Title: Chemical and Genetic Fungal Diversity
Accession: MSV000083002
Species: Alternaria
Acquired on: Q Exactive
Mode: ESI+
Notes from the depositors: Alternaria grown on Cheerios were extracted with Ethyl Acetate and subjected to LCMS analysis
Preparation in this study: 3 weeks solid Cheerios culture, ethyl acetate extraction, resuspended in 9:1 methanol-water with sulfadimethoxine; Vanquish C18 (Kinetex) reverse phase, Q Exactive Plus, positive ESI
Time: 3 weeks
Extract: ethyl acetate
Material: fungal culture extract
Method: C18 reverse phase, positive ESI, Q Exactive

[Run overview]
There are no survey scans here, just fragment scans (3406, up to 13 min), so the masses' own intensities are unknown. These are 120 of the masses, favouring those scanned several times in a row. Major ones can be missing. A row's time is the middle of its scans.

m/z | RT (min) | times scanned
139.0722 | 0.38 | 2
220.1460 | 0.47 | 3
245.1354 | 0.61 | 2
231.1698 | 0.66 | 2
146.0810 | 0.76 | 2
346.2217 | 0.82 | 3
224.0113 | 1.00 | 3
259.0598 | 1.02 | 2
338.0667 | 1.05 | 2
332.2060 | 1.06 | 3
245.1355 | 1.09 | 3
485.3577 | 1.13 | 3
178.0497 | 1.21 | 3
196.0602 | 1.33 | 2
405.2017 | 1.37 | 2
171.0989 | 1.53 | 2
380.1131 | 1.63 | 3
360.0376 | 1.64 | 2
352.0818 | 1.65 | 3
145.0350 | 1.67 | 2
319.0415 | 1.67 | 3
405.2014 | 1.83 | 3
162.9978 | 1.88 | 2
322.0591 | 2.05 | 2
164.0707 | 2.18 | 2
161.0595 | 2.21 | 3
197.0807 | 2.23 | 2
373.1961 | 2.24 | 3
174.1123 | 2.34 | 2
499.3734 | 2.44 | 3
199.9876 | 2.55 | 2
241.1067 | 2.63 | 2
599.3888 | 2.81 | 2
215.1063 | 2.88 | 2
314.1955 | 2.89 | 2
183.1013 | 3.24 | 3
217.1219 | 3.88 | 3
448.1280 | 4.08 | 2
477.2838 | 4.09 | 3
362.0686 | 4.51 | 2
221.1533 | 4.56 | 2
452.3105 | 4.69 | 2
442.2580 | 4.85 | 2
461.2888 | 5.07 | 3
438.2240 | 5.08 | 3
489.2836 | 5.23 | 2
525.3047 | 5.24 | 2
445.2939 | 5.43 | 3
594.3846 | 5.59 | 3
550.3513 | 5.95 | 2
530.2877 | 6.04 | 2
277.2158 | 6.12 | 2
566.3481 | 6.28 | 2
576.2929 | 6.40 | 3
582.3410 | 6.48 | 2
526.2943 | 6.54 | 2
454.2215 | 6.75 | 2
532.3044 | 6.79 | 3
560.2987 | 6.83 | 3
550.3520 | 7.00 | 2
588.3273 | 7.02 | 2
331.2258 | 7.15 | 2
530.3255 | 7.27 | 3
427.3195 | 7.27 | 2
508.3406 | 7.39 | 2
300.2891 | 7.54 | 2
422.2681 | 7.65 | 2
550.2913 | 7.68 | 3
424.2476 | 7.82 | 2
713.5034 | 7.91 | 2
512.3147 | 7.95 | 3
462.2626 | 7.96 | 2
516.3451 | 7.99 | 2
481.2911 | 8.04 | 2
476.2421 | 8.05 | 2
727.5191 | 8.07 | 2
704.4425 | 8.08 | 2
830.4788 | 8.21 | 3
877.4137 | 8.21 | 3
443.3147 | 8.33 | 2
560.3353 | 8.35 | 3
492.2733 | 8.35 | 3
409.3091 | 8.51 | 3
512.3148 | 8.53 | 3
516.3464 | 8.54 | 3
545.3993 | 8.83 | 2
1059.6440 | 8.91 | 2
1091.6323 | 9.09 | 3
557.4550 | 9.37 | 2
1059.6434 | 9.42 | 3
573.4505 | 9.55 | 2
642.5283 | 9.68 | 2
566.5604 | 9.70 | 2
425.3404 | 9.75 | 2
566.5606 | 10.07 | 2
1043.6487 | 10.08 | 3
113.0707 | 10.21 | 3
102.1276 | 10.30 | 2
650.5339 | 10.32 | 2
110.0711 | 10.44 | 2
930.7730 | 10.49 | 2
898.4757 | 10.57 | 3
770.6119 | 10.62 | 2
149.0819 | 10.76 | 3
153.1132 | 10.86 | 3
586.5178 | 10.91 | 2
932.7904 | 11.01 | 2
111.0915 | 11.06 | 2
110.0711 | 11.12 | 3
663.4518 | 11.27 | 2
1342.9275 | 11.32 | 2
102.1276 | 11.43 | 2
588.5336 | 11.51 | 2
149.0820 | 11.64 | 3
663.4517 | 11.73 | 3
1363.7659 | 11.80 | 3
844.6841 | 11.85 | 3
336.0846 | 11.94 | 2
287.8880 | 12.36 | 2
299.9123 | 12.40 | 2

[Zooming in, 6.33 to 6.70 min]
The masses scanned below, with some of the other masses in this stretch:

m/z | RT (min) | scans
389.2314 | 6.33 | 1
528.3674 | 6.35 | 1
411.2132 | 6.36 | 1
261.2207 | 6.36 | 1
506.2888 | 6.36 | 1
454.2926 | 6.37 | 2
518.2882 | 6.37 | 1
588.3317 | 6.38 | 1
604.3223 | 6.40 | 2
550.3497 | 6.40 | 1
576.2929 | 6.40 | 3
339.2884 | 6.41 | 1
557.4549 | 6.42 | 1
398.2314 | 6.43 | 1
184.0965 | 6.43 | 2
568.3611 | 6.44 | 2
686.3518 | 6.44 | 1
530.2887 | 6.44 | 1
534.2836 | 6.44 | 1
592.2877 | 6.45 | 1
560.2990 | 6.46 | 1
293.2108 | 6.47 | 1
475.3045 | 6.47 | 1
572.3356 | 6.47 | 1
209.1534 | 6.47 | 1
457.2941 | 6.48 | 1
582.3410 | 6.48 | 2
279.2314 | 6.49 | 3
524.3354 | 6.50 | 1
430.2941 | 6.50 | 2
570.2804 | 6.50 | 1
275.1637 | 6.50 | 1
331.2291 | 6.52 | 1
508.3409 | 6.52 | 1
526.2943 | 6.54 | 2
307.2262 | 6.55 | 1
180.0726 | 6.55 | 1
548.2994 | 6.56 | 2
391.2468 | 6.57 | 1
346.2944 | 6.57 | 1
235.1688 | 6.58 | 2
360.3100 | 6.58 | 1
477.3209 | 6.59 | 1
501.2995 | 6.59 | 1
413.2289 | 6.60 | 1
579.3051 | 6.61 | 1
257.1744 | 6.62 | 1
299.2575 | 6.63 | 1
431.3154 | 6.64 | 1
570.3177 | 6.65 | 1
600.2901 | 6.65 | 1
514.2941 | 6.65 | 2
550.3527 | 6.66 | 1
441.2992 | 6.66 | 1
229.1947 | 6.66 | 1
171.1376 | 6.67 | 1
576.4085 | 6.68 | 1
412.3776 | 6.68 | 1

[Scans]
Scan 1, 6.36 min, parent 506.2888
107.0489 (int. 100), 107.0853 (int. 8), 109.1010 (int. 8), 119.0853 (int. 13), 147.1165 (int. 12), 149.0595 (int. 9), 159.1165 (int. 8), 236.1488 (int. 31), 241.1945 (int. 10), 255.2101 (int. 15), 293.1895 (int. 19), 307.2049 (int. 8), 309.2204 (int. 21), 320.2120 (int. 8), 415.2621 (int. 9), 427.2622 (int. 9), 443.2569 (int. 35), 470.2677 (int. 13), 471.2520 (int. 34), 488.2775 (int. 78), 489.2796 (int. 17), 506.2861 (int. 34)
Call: The ion is C31H40NO5+. Estimated probability 0.99.
Assigned peaks: 107.0489 = C7H7O+; 107.0853 = C8H11+; 109.1010 = C8H13+; 119.0853 = C9H11+; 147.1165 = C11H15+; 149.0595 = C9H9O2+; 159.1165 = C12H15+; 236.1488 = C10H22NO5+; 241.1945 = C18H25+; 255.2101 = C19H27+; 293.1895 = C21H25O+; 307.2049 = C22H27O+; 309.2204 = C22H29O+; 415.2621 = C29H35O2+; 427.2622 = C30H35O2+; 443.2569 = C30H35O3+; 470.2677 = C31H36NO3+; 471.2520 = C31H35O4+; 488.2775 = C31H38NO4+; 506.2861 = precursor

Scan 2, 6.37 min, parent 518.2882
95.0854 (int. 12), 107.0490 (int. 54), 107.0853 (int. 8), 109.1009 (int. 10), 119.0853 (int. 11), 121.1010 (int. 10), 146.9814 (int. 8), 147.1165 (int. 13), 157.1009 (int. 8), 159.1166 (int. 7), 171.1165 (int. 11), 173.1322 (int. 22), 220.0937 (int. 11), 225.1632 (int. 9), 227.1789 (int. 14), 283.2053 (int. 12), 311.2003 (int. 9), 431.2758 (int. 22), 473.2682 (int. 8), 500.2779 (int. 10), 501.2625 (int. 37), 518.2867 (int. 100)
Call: Ion C32H40NO5+, likely [M+H]+ of C32H39NO5; structure open. A better scan would help confirm this. Estimated probability 0.74.
Assigned peaks: 95.0854 = C7H11+; 107.0490 = C7H7O+; 107.0853 = C8H11+; 109.1009 = C8H13+; 119.0853 = C9H11+; 147.1165 = C11H15+; 157.1009 = C12H13+; 159.1166 = C12H15+; 171.1165 = C13H15+; 173.1322 = C13H17+; 225.1632 = C17H21+; 227.1789 = C17H23+; 283.2053 = C20H27O+; 311.2003 = C21H27O2+; 473.2682 = C31H37O4+; 500.2779 = C32H38NO4+; 501.2625 = C32H37O5+; 518.2867 = precursor
Candidates for C32H39NO5 [M+H]+, with the chance of each: C=CC1(C)C=C(C)C2C3C(Oc4ccc(cc4)CC4(O)NC(=O)C5(OC45)C(=O)C31)C1C(C)CC(C)CC21C 13%; none of these 87%

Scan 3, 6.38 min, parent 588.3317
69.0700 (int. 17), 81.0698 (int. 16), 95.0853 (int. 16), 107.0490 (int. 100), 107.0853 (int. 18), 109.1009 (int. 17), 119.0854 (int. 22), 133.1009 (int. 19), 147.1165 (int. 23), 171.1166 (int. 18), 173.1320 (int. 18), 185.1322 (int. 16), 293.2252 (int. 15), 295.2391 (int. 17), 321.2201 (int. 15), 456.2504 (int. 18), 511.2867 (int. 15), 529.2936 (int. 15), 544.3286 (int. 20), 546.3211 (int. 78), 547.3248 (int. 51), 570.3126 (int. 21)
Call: Mass differences fit C2H2O to 546.3211. By mass alone: 173.1320 C13H17+, 171.1166 C13H15+, 147.1165 C11H15+, 133.1009 C10H13+, 119.0854 C9H11+, 109.1009 C8H13+, 107.0853 C8H11+, 107.0490 C7H7O+, 95.0853 C7H11+, 81.0698 C6H9+, 69.0700 C5H9+.

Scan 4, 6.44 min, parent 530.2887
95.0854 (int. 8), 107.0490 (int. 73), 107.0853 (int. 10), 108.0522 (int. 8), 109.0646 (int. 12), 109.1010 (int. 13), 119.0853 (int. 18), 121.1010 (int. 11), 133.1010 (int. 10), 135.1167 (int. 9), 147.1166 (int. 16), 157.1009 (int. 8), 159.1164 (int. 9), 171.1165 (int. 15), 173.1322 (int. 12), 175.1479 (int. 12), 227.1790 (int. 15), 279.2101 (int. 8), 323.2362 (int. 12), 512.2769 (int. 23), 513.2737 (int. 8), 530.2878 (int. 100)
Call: Ion C33H40NO5+, likely [M+H]+ of C33H39NO5; structure open. Estimated probability 0.86.
Assigned peaks: 95.0854 = C7H11+; 107.0490 = C7H7O+; 107.0853 = C8H11+; 109.0646 = C7H9O+; 109.1010 = C8H13+; 119.0853 = C9H11+; 133.1010 = C10H13+; 135.1167 = C10H15+; 147.1166 = C11H15+; 157.1009 = C12H13+; 159.1164 = C12H15+; 171.1165 = C13H15+; 173.1322 = C13H17+; 175.1479 = C13H19+; 227.1790 = C17H23+; 279.2101 = C21H27+; 323.2362 = C23H31O+; 512.2769 = C33H38NO4+; 530.2878 = precursor

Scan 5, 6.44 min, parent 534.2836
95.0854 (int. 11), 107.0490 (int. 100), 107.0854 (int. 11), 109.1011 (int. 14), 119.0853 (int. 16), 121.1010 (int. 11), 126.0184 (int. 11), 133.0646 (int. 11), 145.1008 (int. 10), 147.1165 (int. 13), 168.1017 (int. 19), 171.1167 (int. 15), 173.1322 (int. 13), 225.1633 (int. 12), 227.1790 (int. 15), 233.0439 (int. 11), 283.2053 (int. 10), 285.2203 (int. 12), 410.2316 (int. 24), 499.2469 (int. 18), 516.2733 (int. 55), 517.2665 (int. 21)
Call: The ion is C32H40NO6+. Estimated probability 0.99.
Assigned peaks: 95.0854 = C7H11+; 107.0490 = C7H7O+; 107.0854 = C8H11+; 109.1011 = C8H13+; 119.0853 = C9H11+; 126.0184 = C5H4NO3+; 133.0646 = C9H9O+; 145.1008 = C11H13+; 147.1165 = C11H15+; 168.1017 = C9H14NO2+; 171.1167 = C13H15+; 173.1322 = C13H17+; 225.1633 = C17H21+; 227.1790 = C17H23+; 233.0439 = C12H9O5+; 283.2053 = C20H27O+; 285.2203 = C20H29O+; 410.2316 = C25H32NO4+; 499.2469 = C32H35O5+; 516.2733 = C32H38NO5+

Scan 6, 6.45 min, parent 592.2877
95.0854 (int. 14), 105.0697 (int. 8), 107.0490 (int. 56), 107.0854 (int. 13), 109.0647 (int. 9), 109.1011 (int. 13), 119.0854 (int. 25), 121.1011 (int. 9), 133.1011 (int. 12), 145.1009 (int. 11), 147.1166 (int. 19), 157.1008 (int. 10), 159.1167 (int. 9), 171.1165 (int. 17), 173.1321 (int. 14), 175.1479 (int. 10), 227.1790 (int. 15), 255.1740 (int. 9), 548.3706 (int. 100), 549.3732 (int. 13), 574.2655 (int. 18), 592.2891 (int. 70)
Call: By mass alone: 173.1321 C13H17+, 171.1165 C13H15+, 159.1167 C12H15+, 157.1008 C12H13+, 147.1166 C11H15+, 145.1009 C11H13+, 133.1011 C10H13+, 119.0854 C9H11+, 109.1011 C8H13+, 109.0647 C7H9O+, 107.0854 C8H11+, 107.0490 C7H7O+, 105.0697 C8H9+, 95.0854 C7H11+.

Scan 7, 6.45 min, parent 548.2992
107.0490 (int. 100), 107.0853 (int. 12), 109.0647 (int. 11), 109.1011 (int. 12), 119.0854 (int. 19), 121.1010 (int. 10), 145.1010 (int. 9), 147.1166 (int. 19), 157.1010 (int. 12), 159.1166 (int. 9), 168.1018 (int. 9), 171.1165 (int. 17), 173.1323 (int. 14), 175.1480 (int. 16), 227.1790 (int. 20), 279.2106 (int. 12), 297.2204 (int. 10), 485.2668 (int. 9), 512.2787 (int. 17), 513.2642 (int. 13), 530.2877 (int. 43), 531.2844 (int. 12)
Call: The ion is C33H42NO6+. Estimated probability 0.98.
Assigned peaks: 107.0490 = C7H7O+; 107.0853 = C8H11+; 109.0647 = C7H9O+; 109.1011 = C8H13+; 119.0854 = C9H11+; 145.1010 = C11H13+; 147.1166 = C11H15+; 157.1010 = C12H13+; 159.1166 = C12H15+; 168.1018 = C9H14NO2+; 171.1165 = C13H15+; 173.1323 = C13H17+; 175.1480 = C13H19+; 227.1790 = C17H23+; 279.2106 = C21H27+; 297.2204 = C21H29O+; 485.2668 = C32H37O4+; 512.2787 = C33H38NO4+; 513.2642 = C33H37O5+; 530.2877 = C33H40NO5+

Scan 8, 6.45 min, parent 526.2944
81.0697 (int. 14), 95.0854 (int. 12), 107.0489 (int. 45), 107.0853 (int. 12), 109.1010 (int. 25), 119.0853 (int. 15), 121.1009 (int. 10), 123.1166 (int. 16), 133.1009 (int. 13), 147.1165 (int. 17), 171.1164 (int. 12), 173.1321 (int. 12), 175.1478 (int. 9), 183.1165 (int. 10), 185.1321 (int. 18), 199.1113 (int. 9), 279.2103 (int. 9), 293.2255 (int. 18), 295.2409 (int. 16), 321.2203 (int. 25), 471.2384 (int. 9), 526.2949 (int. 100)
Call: The ion is C34H40NO4+. This ion alone may not settle the call. Estimated probability 0.90.
Assigned peaks: 81.0697 = C6H9+; 95.0854 = C7H11+; 107.0489 = C7H7O+; 107.0853 = C8H11+; 109.1010 = C8H13+; 119.0853 = C9H11+; 123.1166 = C9H15+; 133.1009 = C10H13+; 147.1165 = C11H15+; 171.1164 = C13H15+; 173.1321 = C13H17+; 175.1478 = C13H19+; 183.1165 = C14H15+; 185.1321 = C14H17+; 199.1113 = C14H15O+; 279.2103 = C21H27+; 293.2255 = C22H29+; 295.2409 = C22H31+; 321.2203 = C23H29O+; 471.2384 = C30H33NO4+•; 526.2949 = precursor

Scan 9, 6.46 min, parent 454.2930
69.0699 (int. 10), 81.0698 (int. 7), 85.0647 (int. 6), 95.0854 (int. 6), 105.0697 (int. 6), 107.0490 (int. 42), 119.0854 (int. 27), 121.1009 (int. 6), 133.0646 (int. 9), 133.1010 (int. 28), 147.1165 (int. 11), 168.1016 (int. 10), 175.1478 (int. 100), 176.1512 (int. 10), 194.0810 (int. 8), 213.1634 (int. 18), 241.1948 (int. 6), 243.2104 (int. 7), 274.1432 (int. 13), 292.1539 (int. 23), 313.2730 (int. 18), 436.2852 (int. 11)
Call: Tentative composition C28H40NO4+. Estimated probability 0.76.
Assigned peaks: 69.0699 = C5H9+; 81.0698 = C6H9+; 85.0647 = C5H9O+; 95.0854 = C7H11+; 105.0697 = C8H9+; 107.0490 = C7H7O+; 119.0854 = C9H11+; 133.0646 = C9H9O+; 133.1010 = C10H13+; 147.1165 = C11H15+; 168.1016 = C9H14NO2+; 175.1478 = C13H19+; 194.0810 = C10H12NO3+; 213.1634 = C16H21+; 241.1948 = C18H25+; 243.2104 = C18H27+; 274.1432 = C16H20NO3+; 292.1539 = C16H22NO4+; 436.2852 = C28H38NO3+

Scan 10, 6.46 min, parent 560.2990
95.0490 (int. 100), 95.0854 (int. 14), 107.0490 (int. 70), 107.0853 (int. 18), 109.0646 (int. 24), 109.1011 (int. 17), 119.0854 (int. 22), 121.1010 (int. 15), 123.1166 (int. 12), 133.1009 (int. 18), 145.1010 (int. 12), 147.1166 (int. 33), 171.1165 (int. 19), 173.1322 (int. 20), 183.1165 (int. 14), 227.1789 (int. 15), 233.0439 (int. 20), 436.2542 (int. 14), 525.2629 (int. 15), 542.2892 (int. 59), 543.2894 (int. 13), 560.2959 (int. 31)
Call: Tentative composition C34H42NO6+. A better scan would help confirm this. Estimated probability 0.65.
Assigned peaks: 95.0490 = C6H7O+; 95.0854 = C7H11+; 107.0490 = C7H7O+; 107.0853 = C8H11+; 109.0646 = C7H9O+; 109.1011 = C8H13+; 119.0854 = C9H11+; 123.1166 = C9H15+; 133.1009 = C10H13+; 145.1010 = C11H13+; 147.1166 = C11H15+; 171.1165 = C13H15+; 173.1322 = C13H17+; 183.1165 = C14H15+; 227.1789 = C17H23+; 233.0439 = C12H9O5+; 525.2629 = C34H37O5+; 542.2892 = C34H40NO5+; 560.2959 = precursor

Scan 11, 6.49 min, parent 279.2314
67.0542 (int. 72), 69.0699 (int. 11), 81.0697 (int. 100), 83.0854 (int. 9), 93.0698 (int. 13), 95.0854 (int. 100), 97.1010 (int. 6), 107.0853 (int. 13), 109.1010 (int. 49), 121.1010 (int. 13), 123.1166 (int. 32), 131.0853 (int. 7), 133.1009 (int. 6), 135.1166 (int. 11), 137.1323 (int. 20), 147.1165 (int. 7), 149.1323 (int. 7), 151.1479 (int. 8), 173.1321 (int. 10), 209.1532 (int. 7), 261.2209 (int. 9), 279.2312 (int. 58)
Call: The ion is C18H31O2+. Estimated probability 1.00. Class: Fatty Acyls.
Assigned peaks: 67.0542 = C5H7+; 69.0699 = C5H9+; 81.0697 = C6H9+; 83.0854 = C6H11+; 93.0698 = C7H9+; 95.0854 = C7H11+; 97.1010 = C7H13+; 107.0853 = C8H11+; 109.1010 = C8H13+; 123.1166 = C9H15+; 131.0853 = C10H11+; 133.1009 = C10H13+; 135.1166 = C10H15+; 137.1323 = C10H17+; 147.1165 = C11H15+; 149.1323 = C11H17+; 151.1479 = C11H19+; 209.1532 = C13H21O2+; 261.2209 = C18H29O+; 279.2312 = precursor

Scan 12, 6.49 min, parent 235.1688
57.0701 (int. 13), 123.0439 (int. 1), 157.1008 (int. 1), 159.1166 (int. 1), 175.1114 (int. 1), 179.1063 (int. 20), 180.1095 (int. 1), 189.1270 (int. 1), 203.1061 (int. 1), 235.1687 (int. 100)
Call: Likely 3,5-Ditert-butyl-4-hydroxybenzaldehyde, CC(C)(C)c1cc(C=O)cc(C(C)(C)C)c1O (C15H22O2, [M+H]+). Estimated probability 0.87.
Assigned peaks: 57.0701 = C4H9+ (*C(C)(C)C); 123.0439 = C7H7O2+; 157.1008 = C12H13+; 159.1166 = C12H15+; 175.1114 = C12H15O+; 179.1063 = C11H15O2+ (*c1cc(C=O)cc(C(C)(C)C)c1O); 189.1270 = C13H17O+; 235.1687 = precursor
Candidates for C15H22O2 [M+H]+, with the chance of each: 3,5-Ditert-butyl-4-hydroxybenzaldehyde, CC(C)(C)c1cc(C=O)cc(C(C)(C)C)c1O 87%; 3,5-Di-tert-butylsalicylaldehyde, CC(C)(C)c1cc(C=O)c(O)c(C(C)(C)C)c1 6%; none of these 7%

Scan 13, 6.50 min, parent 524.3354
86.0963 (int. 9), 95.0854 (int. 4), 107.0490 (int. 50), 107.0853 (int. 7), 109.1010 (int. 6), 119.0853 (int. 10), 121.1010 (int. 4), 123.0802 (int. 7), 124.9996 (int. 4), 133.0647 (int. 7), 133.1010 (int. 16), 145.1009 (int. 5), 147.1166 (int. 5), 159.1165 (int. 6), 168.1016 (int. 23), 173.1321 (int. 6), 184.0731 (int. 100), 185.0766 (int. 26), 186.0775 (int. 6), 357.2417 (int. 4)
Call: By mass alone: 173.1321 C13H17+, 159.1165 C12H15+, 145.1009 C11H13+, 133.1010 C10H13+, 123.0802 C8H11O+, 119.0853 C9H11+, 109.1010 C8H13+, 107.0853 C8H11+, 107.0490 C7H7O+, 86.0963 C5H12N+.

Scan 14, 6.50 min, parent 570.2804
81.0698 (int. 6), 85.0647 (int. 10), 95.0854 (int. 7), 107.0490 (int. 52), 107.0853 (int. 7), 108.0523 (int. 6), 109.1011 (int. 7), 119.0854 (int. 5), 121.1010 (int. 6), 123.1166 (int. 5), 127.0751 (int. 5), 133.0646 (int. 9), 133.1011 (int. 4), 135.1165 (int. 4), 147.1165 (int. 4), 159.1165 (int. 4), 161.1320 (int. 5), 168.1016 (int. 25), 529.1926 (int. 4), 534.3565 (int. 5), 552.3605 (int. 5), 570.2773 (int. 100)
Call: Candidate ion formulas, none certain: C28H45NO9P+ 0.27. By mass alone: 161.1320 C12H17+, 159.1165 C12H15+, 147.1165 C11H15+, 135.1165 C10H15+, 133.1011 C10H13+, 127.0751 C7H11O2+, 123.1166 C9H15+, 119.0854 C9H11+, 109.1011 C8H13+, 107.0853 C8H11+, 107.0490 C7H7O+, 95.0854 C7H11+, 85.0647 C5H9O+, 81.0698 C6H9+.

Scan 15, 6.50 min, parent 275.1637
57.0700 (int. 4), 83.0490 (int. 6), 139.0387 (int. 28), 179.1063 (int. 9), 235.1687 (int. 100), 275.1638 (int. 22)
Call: The ion is C17H23O3+. Estimated probability 1.00.
Assigned peaks: 57.0700 = C4H9+; 83.0490 = C5H7O+; 139.0387 = C7H7O3+; 179.1063 = C11H15O2+; 275.1638 = precursor

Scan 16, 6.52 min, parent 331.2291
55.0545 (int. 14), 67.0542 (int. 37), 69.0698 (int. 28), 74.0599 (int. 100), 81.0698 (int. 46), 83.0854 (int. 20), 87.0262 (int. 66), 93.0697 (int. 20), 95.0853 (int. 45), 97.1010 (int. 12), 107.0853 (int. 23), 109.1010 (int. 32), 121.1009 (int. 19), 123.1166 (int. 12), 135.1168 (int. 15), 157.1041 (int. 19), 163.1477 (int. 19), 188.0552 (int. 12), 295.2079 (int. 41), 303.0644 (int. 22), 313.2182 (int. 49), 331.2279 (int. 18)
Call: Mass differences fit H2O to 313.2182, 2 H2O to 295.2079. By mass alone: 123.1166 C9H15+, 109.1010 C8H13+, 107.0853 C8H11+, 97.1010 C7H13+, 95.0853 C7H11+, 93.0697 C7H9+, 83.0854 C6H11+, 81.0698 C6H9+, 74.0599 C3H8NO+, 69.0698 C5H9+, 67.0542 C5H7+, 55.0545 C4H7+.

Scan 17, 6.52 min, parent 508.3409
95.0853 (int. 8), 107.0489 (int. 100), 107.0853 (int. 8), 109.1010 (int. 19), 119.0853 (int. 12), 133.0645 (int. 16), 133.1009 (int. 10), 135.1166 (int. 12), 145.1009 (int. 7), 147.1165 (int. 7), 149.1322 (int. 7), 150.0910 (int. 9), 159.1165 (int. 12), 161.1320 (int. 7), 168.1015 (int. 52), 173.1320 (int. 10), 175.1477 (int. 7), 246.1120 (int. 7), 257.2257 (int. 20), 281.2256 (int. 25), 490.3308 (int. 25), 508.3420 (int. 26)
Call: Tentative composition C32H46NO4+. Estimated probability 0.82.
Assigned peaks: 95.0853 = C7H11+; 107.0489 = C7H7O+; 107.0853 = C8H11+; 109.1010 = C8H13+; 119.0853 = C9H11+; 133.0645 = C9H9O+; 133.1009 = C10H13+; 135.1166 = C10H15+; 145.1009 = C11H13+; 147.1165 = C11H15+; 149.1322 = C11H17+; 150.0910 = C9H12NO+; 159.1165 = C12H15+; 161.1320 = C12H17+; 168.1015 = C9H14NO2+; 173.1320 = C13H17+; 175.1477 = C13H19+; 246.1120 = C14H16NO3+; 257.2257 = C19H29+; 281.2256 = C21H29+; 490.3308 = C32H44NO3+; 508.3420 = precursor

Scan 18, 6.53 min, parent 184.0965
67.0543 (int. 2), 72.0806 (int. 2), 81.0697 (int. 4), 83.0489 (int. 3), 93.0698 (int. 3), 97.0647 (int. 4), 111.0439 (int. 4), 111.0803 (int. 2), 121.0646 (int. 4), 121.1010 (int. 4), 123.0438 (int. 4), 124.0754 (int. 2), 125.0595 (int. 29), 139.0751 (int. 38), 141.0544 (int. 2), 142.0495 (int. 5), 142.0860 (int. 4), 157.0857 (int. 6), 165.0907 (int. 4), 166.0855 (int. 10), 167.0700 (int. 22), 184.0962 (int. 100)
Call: Ion C9H14NO3+, likely [M+H]+ of C9H13NO3; structure open. Estimated probability 0.91.
Assigned peaks: 67.0543 = C5H7+; 72.0806 = C4H10N+; 81.0697 = C6H9+; 83.0489 = C5H7O+; 93.0698 = C7H9+; 97.0647 = C6H9O+; 111.0439 = C6H7O2+; 111.0803 = C7H11O+; 121.0646 = C8H9O+; 123.0438 = C7H7O2+; 124.0754 = C7H10NO+; 125.0595 = C7H9O2+; 139.0751 = C8H11O2+; 141.0544 = C7H9O3+; 142.0495 = C6H8NO3+; 142.0860 = C7H12NO2+; 157.0857 = C8H13O3+; 166.0855 = C9H12NO2+; 167.0700 = C9H11O3+; 184.0962 = precursor
Candidates for C9H13NO3 [M+H]+, with the chance of each: 3-Aipta, CC(=O)C1=C(O)C(C(C)C)NC1=O 15%; none of these 85%

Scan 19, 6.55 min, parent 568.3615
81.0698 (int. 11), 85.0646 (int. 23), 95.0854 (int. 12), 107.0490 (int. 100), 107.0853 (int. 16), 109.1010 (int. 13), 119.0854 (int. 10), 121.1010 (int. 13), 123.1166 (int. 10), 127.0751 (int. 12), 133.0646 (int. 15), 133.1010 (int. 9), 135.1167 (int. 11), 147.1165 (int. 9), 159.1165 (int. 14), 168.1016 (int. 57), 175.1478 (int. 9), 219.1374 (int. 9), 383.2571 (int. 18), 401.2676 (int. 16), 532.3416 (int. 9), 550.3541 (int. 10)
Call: Precursor ion composition C34H50NO6+; no structure assigned.
Assigned peaks: 81.0698 = C6H9+; 85.0646 = C5H9O+; 95.0854 = C7H11+; 107.0490 = C7H7O+; 107.0853 = C8H11+; 109.1010 = C8H13+; 119.0854 = C9H11+; 123.1166 = C9H15+; 127.0751 = C7H11O2+; 133.0646 = C9H9O+; 133.1010 = C10H13+; 135.1167 = C10H15+; 147.1165 = C11H15+; 159.1165 = C12H15+; 168.1016 = C9H14NO2+; 175.1478 = C13H19+; 219.1374 = C14H19O2+; 383.2571 = C25H35O3+; 401.2676 = C25H37O4+; 532.3416 = C34H46NO4+

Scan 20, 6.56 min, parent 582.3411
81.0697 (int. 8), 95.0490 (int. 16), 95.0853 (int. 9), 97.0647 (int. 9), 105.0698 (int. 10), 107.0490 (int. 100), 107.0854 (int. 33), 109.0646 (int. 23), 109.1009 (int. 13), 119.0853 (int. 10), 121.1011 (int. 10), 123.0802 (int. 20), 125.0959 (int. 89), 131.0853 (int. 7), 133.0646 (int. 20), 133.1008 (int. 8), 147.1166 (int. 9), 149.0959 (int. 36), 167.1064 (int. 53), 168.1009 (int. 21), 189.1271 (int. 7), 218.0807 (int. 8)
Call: Candidate ion formulas, none certain: C34H48NO7+ 0.85. If C34H48NO7+: assigned ions: 218.0807 C12H12NO3+, 189.1271 C13H17O+, 168.1009 C9H14NO2+, 167.1064 C10H15O2+, 149.0959 C10H13O+, 147.1166 C11H15+, 133.1008 C10H13+, 133.0646 C9H9O+, 131.0853 C10H11+, 125.0959 C8H13O+, 123.0802 C8H11O+, 119.0853 C9H11+, 109.1009 C8H13+, 109.0646 C7H9O+, 107.0854 C8H11+, 107.0490 C7H7O+, 105.0698 C8H9+, 97.0647 C6H9O+, 95.0853 C7H11+, 95.0490 C6H7O+, 81.0697 C6H9+.

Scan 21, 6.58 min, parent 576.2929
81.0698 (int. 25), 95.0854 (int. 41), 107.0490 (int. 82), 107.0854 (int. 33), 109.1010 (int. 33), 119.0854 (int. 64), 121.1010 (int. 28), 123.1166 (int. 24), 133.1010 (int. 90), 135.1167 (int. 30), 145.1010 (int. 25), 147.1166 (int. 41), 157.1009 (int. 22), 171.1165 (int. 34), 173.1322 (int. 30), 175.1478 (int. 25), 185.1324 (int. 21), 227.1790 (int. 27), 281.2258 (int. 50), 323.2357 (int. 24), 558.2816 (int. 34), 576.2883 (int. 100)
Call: Candidate ion formulas, none certain: C27H47NO10P+ 0.51; C34H42NO7+ 0.40. Top candidate: [M+H]+ of C27H46NO10P. If C27H47NO10P+: assigned product ions: 558.2816 C27H45NO9P+, 281.2258 C21H29+, 227.1790 C17H23+, 185.1324 C14H17+, 175.1478 C13H19+, 173.1322 C13H17+, 171.1165 C13H15+, 157.1009 C12H13+, 147.1166 C11H15+, 145.1010 C11H13+, 135.1167 C10H15+, 133.1010 C10H13+, 123.1166 C9H15+, 119.0854 C9H11+, 109.1010 C8H13+, 107.0854 C8H11+, 107.0490 C7H7O+, 95.0854 C7H11+, 81.0698 C6H9+. Mass differences fit H2O to 558.2816.

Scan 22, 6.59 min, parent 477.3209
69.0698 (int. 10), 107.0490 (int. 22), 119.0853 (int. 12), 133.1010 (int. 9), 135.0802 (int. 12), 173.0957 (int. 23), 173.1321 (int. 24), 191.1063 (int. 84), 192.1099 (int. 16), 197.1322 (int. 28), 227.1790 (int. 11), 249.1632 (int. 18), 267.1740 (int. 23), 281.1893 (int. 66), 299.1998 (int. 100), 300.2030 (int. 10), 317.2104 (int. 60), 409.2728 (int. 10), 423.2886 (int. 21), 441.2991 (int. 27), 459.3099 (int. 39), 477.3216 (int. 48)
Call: Ion C28H45O6+, likely [M+H]+ of C28H44O6; structure open. Estimated probability 0.85. Class: Steroids and steroid derivatives.
Assigned peaks: 69.0698 = C5H9+; 107.0490 = C7H7O+; 119.0853 = C9H11+; 133.1010 = C10H13+; 135.0802 = C9H11O+; 173.0957 = C12H13O+; 173.1321 = C13H17+; 191.1063 = C12H15O2+; 197.1322 = C15H17+; 227.1790 = C17H23+; 249.1632 = C19H21+; 299.1998 = C20H27O2+; 317.2104 = C20H29O3+; 409.2728 = C27H37O3+; 423.2886 = C28H39O3+; 441.2991 = C28H41O4+; 459.3099 = C28H43O5+; 477.3216 = precursor

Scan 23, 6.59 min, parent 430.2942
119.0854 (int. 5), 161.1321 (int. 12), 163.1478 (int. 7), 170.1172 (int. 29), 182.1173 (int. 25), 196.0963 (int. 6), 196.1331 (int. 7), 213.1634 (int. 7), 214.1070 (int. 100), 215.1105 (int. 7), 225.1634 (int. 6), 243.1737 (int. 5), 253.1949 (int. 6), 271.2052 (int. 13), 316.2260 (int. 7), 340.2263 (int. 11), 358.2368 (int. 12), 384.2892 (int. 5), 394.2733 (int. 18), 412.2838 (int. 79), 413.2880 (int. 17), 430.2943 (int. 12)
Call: [M+H]+ of C26H39NO4; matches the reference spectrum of CCC(C)c1c(O)c(C(=O)C2C3C(C)CC(C)CC3C=CC2C2(C)OC2C)c(O)n1C.
Assigned peaks: 119.0854 = C9H11+; 161.1321 = C12H17+; 163.1478 = C12H19+; 170.1172 = C9H16NO2+ (*c1c(O)c(C(C)CC)n(C)c1O); 182.1173 = C10H16NO2+; 196.0963 = C10H14NO3+ (*C(=O)c1c(O)c(C(C)CC)n(C)c1O); 196.1331 = C11H18NO2+; 213.1634 = C16H21+; 214.1070 = C10H16NO4+; 225.1634 = C17H21+; 243.1737 = C17H23O+; 316.2260 = C20H30NO2+; 340.2263 = C22H30NO2+; 358.2368 = C22H32NO3+ (*C1C=CC2CC(C)CC(C)C2C1C(=O)c1c(O)c(C(C)CC)n(C)c1O); 384.2892 = C25H38NO2+; 394.2733 = C26H36NO2+; 412.2838 = C26H38NO3+; 430.2943 = precursor

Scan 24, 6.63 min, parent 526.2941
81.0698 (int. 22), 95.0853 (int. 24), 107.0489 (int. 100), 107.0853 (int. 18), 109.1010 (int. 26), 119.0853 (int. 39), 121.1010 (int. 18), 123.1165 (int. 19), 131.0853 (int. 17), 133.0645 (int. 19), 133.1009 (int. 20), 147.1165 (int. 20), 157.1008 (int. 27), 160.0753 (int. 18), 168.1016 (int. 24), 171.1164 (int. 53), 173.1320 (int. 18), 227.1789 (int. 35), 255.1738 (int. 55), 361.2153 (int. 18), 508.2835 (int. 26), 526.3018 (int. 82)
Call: Candidate ion formulas, none certain: C34H40NO4+ 0.86. If C34H40NO4+: assigned product ions: 508.2835 C34H38NO3+, 361.2153 C25H29O2+, 255.1738 C18H23O+, 227.1789 C17H23+, 173.1320 C13H17+, 171.1164 C13H15+, 168.1016 C9H14NO2+, 160.0753 C10H10NO+, 157.1008 C12H13+, 147.1165 C11H15+, 133.1009 C10H13+, 133.0645 C9H9O+, 131.0853 C10H11+, 123.1165 C9H15+, 119.0853 C9H11+, 109.1010 C8H13+, 107.0853 C8H11+, 107.0489 C7H7O+, 95.0853 C7H11+, 81.0698 C6H9+. Mass differences fit H2O to 508.2835.

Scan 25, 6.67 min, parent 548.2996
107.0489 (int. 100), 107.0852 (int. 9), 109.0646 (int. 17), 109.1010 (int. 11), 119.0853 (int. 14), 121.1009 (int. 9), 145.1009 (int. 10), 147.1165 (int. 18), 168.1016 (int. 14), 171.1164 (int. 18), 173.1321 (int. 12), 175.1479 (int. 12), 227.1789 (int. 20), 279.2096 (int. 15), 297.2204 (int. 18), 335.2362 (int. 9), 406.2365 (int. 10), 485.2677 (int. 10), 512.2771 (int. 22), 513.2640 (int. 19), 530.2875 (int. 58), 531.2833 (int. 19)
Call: The ion is C33H42NO6+. Estimated probability 0.98.
Assigned peaks: 107.0489 = C7H7O+; 107.0852 = C8H11+; 109.0646 = C7H9O+; 109.1010 = C8H13+; 119.0853 = C9H11+; 145.1009 = C11H13+; 147.1165 = C11H15+; 168.1016 = C9H14NO2+; 171.1164 = C13H15+; 173.1321 = C13H17+; 175.1479 = C13H19+; 227.1789 = C17H23+; 279.2096 = C21H27+; 297.2204 = C21H29O+; 335.2362 = C24H31O+; 406.2365 = C26H32NO3+; 485.2677 = C32H37O4+; 512.2771 = C33H38NO4+; 513.2640 = C33H37O5+; 530.2875 = C33H40NO5+

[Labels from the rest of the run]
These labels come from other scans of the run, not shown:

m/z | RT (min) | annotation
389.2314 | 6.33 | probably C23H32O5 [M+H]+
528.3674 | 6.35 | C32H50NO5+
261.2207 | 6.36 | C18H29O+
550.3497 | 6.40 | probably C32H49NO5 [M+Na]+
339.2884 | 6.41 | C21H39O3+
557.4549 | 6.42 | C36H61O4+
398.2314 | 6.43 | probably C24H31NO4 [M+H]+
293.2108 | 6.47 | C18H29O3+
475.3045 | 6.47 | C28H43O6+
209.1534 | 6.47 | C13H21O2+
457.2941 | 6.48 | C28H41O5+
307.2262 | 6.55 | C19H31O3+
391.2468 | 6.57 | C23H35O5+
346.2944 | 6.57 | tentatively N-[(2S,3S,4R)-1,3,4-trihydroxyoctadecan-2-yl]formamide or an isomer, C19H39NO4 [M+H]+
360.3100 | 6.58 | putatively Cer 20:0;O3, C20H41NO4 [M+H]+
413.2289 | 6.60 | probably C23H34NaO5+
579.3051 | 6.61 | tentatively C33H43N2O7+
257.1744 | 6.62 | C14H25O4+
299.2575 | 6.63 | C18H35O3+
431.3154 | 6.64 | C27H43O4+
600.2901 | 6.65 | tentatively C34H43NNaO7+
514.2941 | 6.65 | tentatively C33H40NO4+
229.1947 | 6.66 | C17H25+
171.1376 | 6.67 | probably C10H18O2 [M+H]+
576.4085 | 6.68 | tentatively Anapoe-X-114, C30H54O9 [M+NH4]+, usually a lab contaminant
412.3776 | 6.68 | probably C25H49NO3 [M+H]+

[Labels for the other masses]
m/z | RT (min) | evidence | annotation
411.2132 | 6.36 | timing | probably [M+Na]+ of the molecule that gives 389.2314 (C23H32O5)
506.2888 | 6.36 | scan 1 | C31H40NO5+
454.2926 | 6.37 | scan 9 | tentatively C28H40NO4+
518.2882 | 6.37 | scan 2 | probably C32H39NO5 [M+H]+
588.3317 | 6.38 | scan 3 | unlabelled
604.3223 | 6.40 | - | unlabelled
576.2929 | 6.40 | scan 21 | unlabelled
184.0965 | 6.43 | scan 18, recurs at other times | probably C9H13NO3 [M+H]+ (perhaps background, or a peak's tail)
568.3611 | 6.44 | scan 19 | C34H50NO6+
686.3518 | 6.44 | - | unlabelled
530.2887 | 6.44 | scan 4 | probably C33H39NO5 [M+H]+
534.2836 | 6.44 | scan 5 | C32H40NO6+
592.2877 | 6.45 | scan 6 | unlabelled
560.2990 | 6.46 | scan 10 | tentatively C34H42NO6+
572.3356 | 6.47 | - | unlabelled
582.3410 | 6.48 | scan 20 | unlabelled
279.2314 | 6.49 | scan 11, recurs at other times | C18H31O2+ (perhaps background, or a peak's tail)
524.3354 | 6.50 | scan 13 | unlabelled
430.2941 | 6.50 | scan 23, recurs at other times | putatively CCC(C)c1c(O)c(C(=O)C2C3C(C)CC(C)CC3C=CC2C2(C)OC2C)c(O)n1C, C26H39NO4 [M+H]+ (perhaps background, or a peak's tail)
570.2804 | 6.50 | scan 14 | unlabelled
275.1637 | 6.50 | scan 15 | C17H23O3+
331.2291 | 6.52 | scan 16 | unlabelled
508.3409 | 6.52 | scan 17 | tentatively C32H46NO4+
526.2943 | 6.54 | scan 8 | probably C34H40NO4+
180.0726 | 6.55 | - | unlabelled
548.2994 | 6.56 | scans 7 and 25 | C33H42NO6+
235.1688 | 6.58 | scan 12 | likely 3,5-Ditert-butyl-4-hydroxybenzaldehyde, C15H22O2 [M+H]+, usually a lab contaminant
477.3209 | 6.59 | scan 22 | probably C28H44O6 [M+H]+
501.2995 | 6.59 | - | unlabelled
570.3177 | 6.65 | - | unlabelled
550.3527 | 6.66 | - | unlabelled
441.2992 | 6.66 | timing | probably [M+H-2H2O]+ of the molecule that gives 477.3209 (C28H44O6)

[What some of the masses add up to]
- At 6.33 min, 2 masses probably come from one molecule, C23H32O5: 389.2314 [M+H]+ and 411.2132 [M+Na]+.
- At 6.59 min, 2 masses probably come from one molecule, C28H44O6: 477.3209 [M+H]+ and 441.2992 [M+H-2H2O]+.